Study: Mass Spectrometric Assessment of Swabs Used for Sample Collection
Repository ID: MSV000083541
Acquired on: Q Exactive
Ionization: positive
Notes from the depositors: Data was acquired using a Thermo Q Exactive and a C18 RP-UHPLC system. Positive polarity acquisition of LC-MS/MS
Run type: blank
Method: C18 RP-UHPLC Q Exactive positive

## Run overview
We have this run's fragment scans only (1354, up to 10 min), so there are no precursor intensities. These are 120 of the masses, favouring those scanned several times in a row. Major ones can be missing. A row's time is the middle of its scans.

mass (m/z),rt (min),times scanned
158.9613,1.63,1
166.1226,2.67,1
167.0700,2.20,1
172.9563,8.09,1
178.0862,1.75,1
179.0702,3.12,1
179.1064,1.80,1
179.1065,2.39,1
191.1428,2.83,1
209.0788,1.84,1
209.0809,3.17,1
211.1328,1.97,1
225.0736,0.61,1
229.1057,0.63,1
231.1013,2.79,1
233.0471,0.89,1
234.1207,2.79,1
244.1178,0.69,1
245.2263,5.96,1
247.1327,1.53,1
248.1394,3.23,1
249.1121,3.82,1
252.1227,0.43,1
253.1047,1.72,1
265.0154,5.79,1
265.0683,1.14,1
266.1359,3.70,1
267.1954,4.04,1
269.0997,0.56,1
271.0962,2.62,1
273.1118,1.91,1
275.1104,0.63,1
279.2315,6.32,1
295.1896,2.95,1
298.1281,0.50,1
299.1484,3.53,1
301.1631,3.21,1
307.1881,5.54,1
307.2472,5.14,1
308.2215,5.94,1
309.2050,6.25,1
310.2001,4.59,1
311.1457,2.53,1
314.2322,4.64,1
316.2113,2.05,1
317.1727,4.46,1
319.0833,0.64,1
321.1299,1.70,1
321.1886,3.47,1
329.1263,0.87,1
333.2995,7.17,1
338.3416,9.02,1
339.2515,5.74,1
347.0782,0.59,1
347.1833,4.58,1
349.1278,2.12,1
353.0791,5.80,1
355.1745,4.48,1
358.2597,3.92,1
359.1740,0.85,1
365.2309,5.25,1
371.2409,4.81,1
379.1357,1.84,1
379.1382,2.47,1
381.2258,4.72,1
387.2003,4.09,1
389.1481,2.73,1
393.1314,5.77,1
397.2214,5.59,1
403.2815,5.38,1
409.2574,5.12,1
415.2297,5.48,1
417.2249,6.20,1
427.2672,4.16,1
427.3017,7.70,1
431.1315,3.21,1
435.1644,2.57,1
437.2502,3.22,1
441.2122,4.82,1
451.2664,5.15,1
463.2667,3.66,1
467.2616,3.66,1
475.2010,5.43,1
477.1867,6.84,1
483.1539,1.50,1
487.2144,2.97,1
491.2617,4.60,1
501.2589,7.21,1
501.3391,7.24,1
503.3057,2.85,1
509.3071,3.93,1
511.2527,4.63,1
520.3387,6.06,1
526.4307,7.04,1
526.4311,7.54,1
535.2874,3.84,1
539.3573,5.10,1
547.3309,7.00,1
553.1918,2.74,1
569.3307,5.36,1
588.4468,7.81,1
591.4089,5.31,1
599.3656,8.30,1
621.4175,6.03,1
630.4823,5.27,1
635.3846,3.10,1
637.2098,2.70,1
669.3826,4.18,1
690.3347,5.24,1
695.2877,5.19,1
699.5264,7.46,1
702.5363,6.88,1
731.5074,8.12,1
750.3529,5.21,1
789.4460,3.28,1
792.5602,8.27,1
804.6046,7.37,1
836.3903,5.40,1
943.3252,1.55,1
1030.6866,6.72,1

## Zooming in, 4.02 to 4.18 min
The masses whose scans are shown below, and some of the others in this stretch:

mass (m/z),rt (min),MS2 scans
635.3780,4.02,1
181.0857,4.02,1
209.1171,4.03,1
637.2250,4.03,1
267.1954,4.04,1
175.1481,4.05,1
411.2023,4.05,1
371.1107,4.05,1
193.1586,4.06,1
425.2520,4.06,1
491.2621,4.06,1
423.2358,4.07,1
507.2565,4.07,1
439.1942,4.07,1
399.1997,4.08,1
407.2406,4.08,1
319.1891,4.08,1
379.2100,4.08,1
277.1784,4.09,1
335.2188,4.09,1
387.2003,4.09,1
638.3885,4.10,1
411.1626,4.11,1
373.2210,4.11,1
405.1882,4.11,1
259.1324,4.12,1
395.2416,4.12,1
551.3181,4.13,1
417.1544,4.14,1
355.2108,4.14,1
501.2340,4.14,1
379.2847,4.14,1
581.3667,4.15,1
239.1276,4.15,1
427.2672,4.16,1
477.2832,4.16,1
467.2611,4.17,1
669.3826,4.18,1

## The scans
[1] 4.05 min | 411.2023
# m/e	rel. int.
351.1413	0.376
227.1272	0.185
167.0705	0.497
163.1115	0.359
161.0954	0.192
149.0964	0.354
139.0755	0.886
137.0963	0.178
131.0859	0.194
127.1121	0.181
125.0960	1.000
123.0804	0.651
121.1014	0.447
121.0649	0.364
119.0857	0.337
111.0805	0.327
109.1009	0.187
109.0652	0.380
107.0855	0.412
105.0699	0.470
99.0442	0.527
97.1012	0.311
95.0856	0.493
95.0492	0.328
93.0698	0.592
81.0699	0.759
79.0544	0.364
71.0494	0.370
Tentative composition C21H31O8+. Estimated probability 0.81.

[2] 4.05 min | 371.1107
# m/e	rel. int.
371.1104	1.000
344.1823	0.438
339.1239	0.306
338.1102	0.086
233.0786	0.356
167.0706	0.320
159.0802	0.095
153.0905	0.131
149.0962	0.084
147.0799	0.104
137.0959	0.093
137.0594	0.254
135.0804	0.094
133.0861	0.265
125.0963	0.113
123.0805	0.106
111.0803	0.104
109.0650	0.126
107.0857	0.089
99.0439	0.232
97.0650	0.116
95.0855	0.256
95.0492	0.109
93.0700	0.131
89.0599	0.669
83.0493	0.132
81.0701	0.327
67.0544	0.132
Low-mass fragments fit 167.0706 C9H11O3+, 133.0861 C6H13O3+, 95.0855 C7H11+, 89.0599 C4H9O2+, 81.0701 C6H9+. Often a marker: 133.0861 (polyethylene glycol unit), 89.0599 (polyethylene glycol unit); isomers are possible. No confident formula. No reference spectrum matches.

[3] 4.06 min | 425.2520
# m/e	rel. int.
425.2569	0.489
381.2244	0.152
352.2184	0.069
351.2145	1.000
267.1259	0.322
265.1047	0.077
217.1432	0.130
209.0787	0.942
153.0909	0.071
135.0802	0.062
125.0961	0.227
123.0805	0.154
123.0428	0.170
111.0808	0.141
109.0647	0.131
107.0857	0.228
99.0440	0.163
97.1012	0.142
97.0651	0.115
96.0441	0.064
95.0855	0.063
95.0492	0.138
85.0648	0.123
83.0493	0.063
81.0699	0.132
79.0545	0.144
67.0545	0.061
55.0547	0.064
Low-mass fragments fit 125.0961 C8H13O+, 123.0805 C8H11O+, 107.0857 C8H11+, 99.0440 C5H7O2+, 79.0545 C6H7+. No confident formula. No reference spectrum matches.

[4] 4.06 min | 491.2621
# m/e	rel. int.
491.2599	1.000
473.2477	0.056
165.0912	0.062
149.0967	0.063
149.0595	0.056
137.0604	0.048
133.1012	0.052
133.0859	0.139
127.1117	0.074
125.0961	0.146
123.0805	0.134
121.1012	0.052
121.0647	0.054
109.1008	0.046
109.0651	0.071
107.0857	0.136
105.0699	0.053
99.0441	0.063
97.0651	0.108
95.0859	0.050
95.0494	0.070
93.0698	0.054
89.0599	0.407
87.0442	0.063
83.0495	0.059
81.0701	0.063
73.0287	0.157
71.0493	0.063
Tentative composition C25H40NaO8+. This scan alone may not settle the call. Estimated probability 0.64.

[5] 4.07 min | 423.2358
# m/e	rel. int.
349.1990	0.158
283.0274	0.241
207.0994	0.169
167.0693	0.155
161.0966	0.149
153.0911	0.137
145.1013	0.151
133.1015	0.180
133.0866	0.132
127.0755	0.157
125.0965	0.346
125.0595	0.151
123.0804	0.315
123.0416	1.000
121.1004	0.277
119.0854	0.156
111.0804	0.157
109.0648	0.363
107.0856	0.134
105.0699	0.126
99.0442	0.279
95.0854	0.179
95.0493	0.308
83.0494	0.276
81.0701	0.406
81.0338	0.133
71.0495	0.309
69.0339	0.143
Low-mass fragments fit 125.0965 C8H13O+, 123.0804 C8H11O+, 109.0648 C7H9O+, 81.0701 C6H9+, 71.0495 C4H7O+. Candidate ion formulas, none certain: C21H36NaO7+ 0.08. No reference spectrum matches.

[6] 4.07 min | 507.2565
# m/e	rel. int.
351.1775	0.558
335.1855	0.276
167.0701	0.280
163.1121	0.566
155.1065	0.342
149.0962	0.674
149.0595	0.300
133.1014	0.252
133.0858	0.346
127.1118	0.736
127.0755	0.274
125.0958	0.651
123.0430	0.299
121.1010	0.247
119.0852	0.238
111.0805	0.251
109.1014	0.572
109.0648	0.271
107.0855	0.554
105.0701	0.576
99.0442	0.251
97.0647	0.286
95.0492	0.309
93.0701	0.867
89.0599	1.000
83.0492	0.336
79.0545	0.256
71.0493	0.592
Low-mass fragments fit 149.0962 C10H13O+, 127.1118 C8H15O+, 125.0958 C8H13O+, 93.0701 C7H9+, 89.0599 C4H9O2+. Often a marker: 89.0599 (polyethylene glycol unit); isomers are possible. Candidate ion formulas, none certain: C25H40NaO9+ 0.19. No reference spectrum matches.

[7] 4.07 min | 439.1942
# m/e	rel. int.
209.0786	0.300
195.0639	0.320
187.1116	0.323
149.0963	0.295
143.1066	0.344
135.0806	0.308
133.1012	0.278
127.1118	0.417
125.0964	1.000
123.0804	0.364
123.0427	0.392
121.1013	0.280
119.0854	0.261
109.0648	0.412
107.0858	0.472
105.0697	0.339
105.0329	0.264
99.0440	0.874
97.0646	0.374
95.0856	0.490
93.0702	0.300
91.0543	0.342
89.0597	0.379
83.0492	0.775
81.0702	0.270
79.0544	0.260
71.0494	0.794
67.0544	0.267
Low-mass fragments fit 125.0964 C8H13O+, 99.0440 C5H7O2+, 95.0856 C7H11+, 83.0492 C5H7O+, 71.0494 C4H7O+. No confident formula. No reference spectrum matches.

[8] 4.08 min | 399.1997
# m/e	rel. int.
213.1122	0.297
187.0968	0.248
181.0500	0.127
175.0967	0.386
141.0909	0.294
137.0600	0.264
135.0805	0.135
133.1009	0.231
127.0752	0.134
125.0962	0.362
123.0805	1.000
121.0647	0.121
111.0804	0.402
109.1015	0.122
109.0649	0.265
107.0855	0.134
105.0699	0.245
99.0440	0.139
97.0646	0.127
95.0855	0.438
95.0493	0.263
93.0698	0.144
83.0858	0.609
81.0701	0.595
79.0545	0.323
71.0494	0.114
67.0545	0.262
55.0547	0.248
Tentative composition C20H31O8+. Estimated probability 0.78.

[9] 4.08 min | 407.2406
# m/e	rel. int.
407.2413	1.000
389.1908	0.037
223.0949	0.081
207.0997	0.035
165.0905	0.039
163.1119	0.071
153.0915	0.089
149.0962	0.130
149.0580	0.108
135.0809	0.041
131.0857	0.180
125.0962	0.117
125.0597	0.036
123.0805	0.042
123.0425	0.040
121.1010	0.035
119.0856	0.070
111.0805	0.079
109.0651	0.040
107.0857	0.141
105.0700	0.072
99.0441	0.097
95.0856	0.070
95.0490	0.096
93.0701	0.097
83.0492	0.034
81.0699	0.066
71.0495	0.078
Low-mass fragments fit 149.0962 C10H13O+, 131.0857 C10H11+, 125.0962 C8H13O+, 107.0857 C8H11+, 99.0441 C5H7O2+. No confident formula. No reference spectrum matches.

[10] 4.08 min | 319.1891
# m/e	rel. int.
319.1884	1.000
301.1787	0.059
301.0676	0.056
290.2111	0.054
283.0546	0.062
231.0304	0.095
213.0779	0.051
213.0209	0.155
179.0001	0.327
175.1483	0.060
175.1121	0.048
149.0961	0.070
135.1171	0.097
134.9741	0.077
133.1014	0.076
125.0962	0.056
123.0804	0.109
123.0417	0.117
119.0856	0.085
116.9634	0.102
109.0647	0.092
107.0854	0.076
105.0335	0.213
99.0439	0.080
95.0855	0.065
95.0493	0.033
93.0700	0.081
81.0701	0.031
Precursor loses H2O to 301.1787. Low-mass fragments fit 135.1171 C10H15+, 123.0804 C8H11O+, 119.0856 C9H11+, 109.0647 C7H9O+, 93.0700 C7H9+. No confident formula. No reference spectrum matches.

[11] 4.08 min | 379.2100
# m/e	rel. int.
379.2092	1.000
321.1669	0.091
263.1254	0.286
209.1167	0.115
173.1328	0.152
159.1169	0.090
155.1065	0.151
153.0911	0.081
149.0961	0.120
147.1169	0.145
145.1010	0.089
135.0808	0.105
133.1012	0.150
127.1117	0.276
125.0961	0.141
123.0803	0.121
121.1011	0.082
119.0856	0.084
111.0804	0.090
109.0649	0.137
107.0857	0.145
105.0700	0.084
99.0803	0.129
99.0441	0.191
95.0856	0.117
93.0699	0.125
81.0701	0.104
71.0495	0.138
Low-mass fragments fit 173.1328 C13H17+, 155.1065 C9H15O2+, 133.1012 C10H13+, 127.1117 C8H15O+, 99.0441 C5H7O2+. No confident formula. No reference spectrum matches.

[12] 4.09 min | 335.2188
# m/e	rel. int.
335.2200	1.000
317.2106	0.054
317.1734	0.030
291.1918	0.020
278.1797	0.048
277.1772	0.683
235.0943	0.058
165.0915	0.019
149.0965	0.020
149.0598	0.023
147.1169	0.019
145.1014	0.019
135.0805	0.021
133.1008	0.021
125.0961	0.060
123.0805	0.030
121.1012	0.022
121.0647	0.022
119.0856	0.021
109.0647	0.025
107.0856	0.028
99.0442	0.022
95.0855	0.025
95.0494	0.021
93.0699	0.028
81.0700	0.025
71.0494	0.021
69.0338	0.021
Likely formula C18H32O4 ([M+Na]+, ion C18H32NaO4+). This scan alone may not settle the call. Estimated probability 0.89.

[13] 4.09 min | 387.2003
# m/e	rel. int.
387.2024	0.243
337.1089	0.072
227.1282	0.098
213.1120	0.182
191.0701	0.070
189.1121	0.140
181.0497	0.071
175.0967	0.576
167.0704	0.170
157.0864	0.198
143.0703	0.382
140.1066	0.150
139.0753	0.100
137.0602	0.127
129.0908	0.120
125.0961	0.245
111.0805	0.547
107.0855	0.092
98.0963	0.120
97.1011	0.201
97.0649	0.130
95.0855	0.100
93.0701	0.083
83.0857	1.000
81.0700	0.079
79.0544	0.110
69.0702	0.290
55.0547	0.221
Peaks explained: 175.0967 C8H15O4+, 83.0857 C6H11+. Tentative composition C19H31O8+. Estimated probability 0.88.

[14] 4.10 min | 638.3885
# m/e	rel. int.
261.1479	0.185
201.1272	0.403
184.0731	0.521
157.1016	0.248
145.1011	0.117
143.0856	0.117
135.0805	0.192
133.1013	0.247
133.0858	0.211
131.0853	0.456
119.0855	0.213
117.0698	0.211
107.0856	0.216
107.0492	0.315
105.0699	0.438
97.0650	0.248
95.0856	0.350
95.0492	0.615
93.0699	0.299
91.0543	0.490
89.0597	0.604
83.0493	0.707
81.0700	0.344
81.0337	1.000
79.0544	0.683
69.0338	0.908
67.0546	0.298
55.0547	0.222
Low-mass fragments fit 95.0492 C6H7O+, 83.0493 C5H7O+, 81.0337 C5H5O+, 79.0544 C6H7+, 69.0338 C4H5O+. Candidate ion formulas, none certain: C34H56NO10+ 0.61. Top candidate: [M+NH4]+ of C34H52O10. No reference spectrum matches.

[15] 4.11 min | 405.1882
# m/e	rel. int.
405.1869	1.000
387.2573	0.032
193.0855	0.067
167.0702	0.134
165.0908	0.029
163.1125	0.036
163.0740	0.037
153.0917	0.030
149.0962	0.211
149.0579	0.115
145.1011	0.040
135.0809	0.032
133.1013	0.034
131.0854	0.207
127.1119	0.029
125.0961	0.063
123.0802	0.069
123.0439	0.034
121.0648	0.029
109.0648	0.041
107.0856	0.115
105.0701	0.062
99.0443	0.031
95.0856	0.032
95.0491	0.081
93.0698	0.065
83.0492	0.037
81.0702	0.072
Low-mass fragments fit 149.0962 C10H13O+, 131.0854 C10H11+, 107.0856 C8H11+, 95.0491 C6H7O+, 81.0702 C6H9+. No confident formula. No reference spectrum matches.

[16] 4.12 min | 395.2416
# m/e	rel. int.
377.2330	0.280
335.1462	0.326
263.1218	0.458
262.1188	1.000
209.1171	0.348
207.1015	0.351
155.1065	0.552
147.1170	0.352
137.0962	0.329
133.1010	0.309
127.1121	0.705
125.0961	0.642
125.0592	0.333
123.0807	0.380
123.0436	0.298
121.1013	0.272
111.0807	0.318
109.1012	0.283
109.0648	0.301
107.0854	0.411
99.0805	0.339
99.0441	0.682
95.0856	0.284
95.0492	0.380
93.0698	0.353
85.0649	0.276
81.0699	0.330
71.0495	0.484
Low-mass fragments fit 155.1065 C9H15O2+, 127.1121 C8H15O+, 125.0961 C8H13O+, 99.0441 C5H7O2+, 71.0495 C4H7O+. Candidate ion formulas, none certain: C17H36ClN4O4+ 0.09. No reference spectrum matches.

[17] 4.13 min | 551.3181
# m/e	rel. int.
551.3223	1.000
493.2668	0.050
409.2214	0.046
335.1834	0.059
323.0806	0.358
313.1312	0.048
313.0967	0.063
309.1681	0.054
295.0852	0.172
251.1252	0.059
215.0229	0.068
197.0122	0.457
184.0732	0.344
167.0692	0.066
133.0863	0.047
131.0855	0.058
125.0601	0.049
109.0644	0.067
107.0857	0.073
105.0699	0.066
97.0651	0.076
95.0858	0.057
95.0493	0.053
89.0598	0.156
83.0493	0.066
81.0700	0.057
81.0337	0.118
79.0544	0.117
Low-mass fragments fit 107.0857 C8H11+, 97.0651 C6H9O+, 89.0598 C4H9O2+, 81.0337 C5H5O+, 79.0544 C6H7+. Often a marker: 89.0598 (polyethylene glycol unit); isomers are possible. No confident formula. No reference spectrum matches.

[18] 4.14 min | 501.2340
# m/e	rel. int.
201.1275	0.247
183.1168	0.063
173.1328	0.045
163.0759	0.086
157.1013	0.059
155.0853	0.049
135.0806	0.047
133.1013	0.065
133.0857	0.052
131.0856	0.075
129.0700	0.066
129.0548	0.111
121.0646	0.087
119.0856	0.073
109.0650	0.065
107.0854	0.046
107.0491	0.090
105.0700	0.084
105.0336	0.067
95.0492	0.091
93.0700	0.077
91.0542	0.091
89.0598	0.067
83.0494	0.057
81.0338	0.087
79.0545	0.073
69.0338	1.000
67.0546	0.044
Low-mass fragments fit 129.0548 C6H9O3+, 107.0491 C7H7O+, 95.0492 C6H7O+, 91.0542 C7H7+, 69.0338 C4H5O+. Candidate ion formulas, none certain: C24H37O11+ 0.37. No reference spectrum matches.

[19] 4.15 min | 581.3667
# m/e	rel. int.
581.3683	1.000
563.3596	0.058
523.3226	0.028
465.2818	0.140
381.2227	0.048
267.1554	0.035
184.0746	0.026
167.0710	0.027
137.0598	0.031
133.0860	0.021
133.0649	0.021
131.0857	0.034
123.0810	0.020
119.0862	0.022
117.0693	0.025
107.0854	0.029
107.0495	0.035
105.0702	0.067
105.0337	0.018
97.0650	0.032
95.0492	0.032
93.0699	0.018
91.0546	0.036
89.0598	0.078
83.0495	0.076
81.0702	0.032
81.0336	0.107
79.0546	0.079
Low-mass fragments fit 105.0702 C8H9+, 89.0598 C4H9O2+, 83.0495 C5H7O+, 81.0336 C5H5O+, 79.0546 C6H7+. Often a marker: 89.0598 (polyethylene glycol unit); isomers are possible. No confident formula. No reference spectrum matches.

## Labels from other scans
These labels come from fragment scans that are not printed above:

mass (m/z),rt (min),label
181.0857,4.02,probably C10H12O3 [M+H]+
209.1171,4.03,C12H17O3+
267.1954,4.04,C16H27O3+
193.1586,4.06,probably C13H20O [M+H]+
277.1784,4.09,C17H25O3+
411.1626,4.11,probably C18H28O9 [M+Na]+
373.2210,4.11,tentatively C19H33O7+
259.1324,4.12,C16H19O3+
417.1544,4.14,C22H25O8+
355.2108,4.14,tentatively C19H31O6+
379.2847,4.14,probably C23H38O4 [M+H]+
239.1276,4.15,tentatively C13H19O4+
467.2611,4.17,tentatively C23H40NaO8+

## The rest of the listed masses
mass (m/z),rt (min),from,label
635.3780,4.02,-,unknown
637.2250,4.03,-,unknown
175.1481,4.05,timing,probably [M+H-H2O]+ of the molecule that gives 193.1586 (C13H20O)
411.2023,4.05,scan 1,tentatively C21H31O8+
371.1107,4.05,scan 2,unknown
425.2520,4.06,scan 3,unknown
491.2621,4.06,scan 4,tentatively C25H40NaO8+
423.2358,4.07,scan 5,unknown
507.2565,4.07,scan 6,unknown
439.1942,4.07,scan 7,unknown
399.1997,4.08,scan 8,tentatively C20H31O8+
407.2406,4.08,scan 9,unknown
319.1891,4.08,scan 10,unknown
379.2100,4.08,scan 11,unknown
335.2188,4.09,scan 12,probably C18H32O4 [M+Na]+
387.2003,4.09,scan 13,tentatively C19H31O8+
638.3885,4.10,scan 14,unknown
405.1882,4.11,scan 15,unknown
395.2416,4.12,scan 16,unknown
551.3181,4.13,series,"likely an ethoxylated polymer, in a series with steps of C2H4O"
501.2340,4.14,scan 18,unknown
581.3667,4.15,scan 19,unknown
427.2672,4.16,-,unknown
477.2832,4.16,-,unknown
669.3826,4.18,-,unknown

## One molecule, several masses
- At 4.06 min, 2 masses probably come from one molecule, C13H20O: 193.1586 [M+H]+ and 175.1481 [M+H-H2O]+.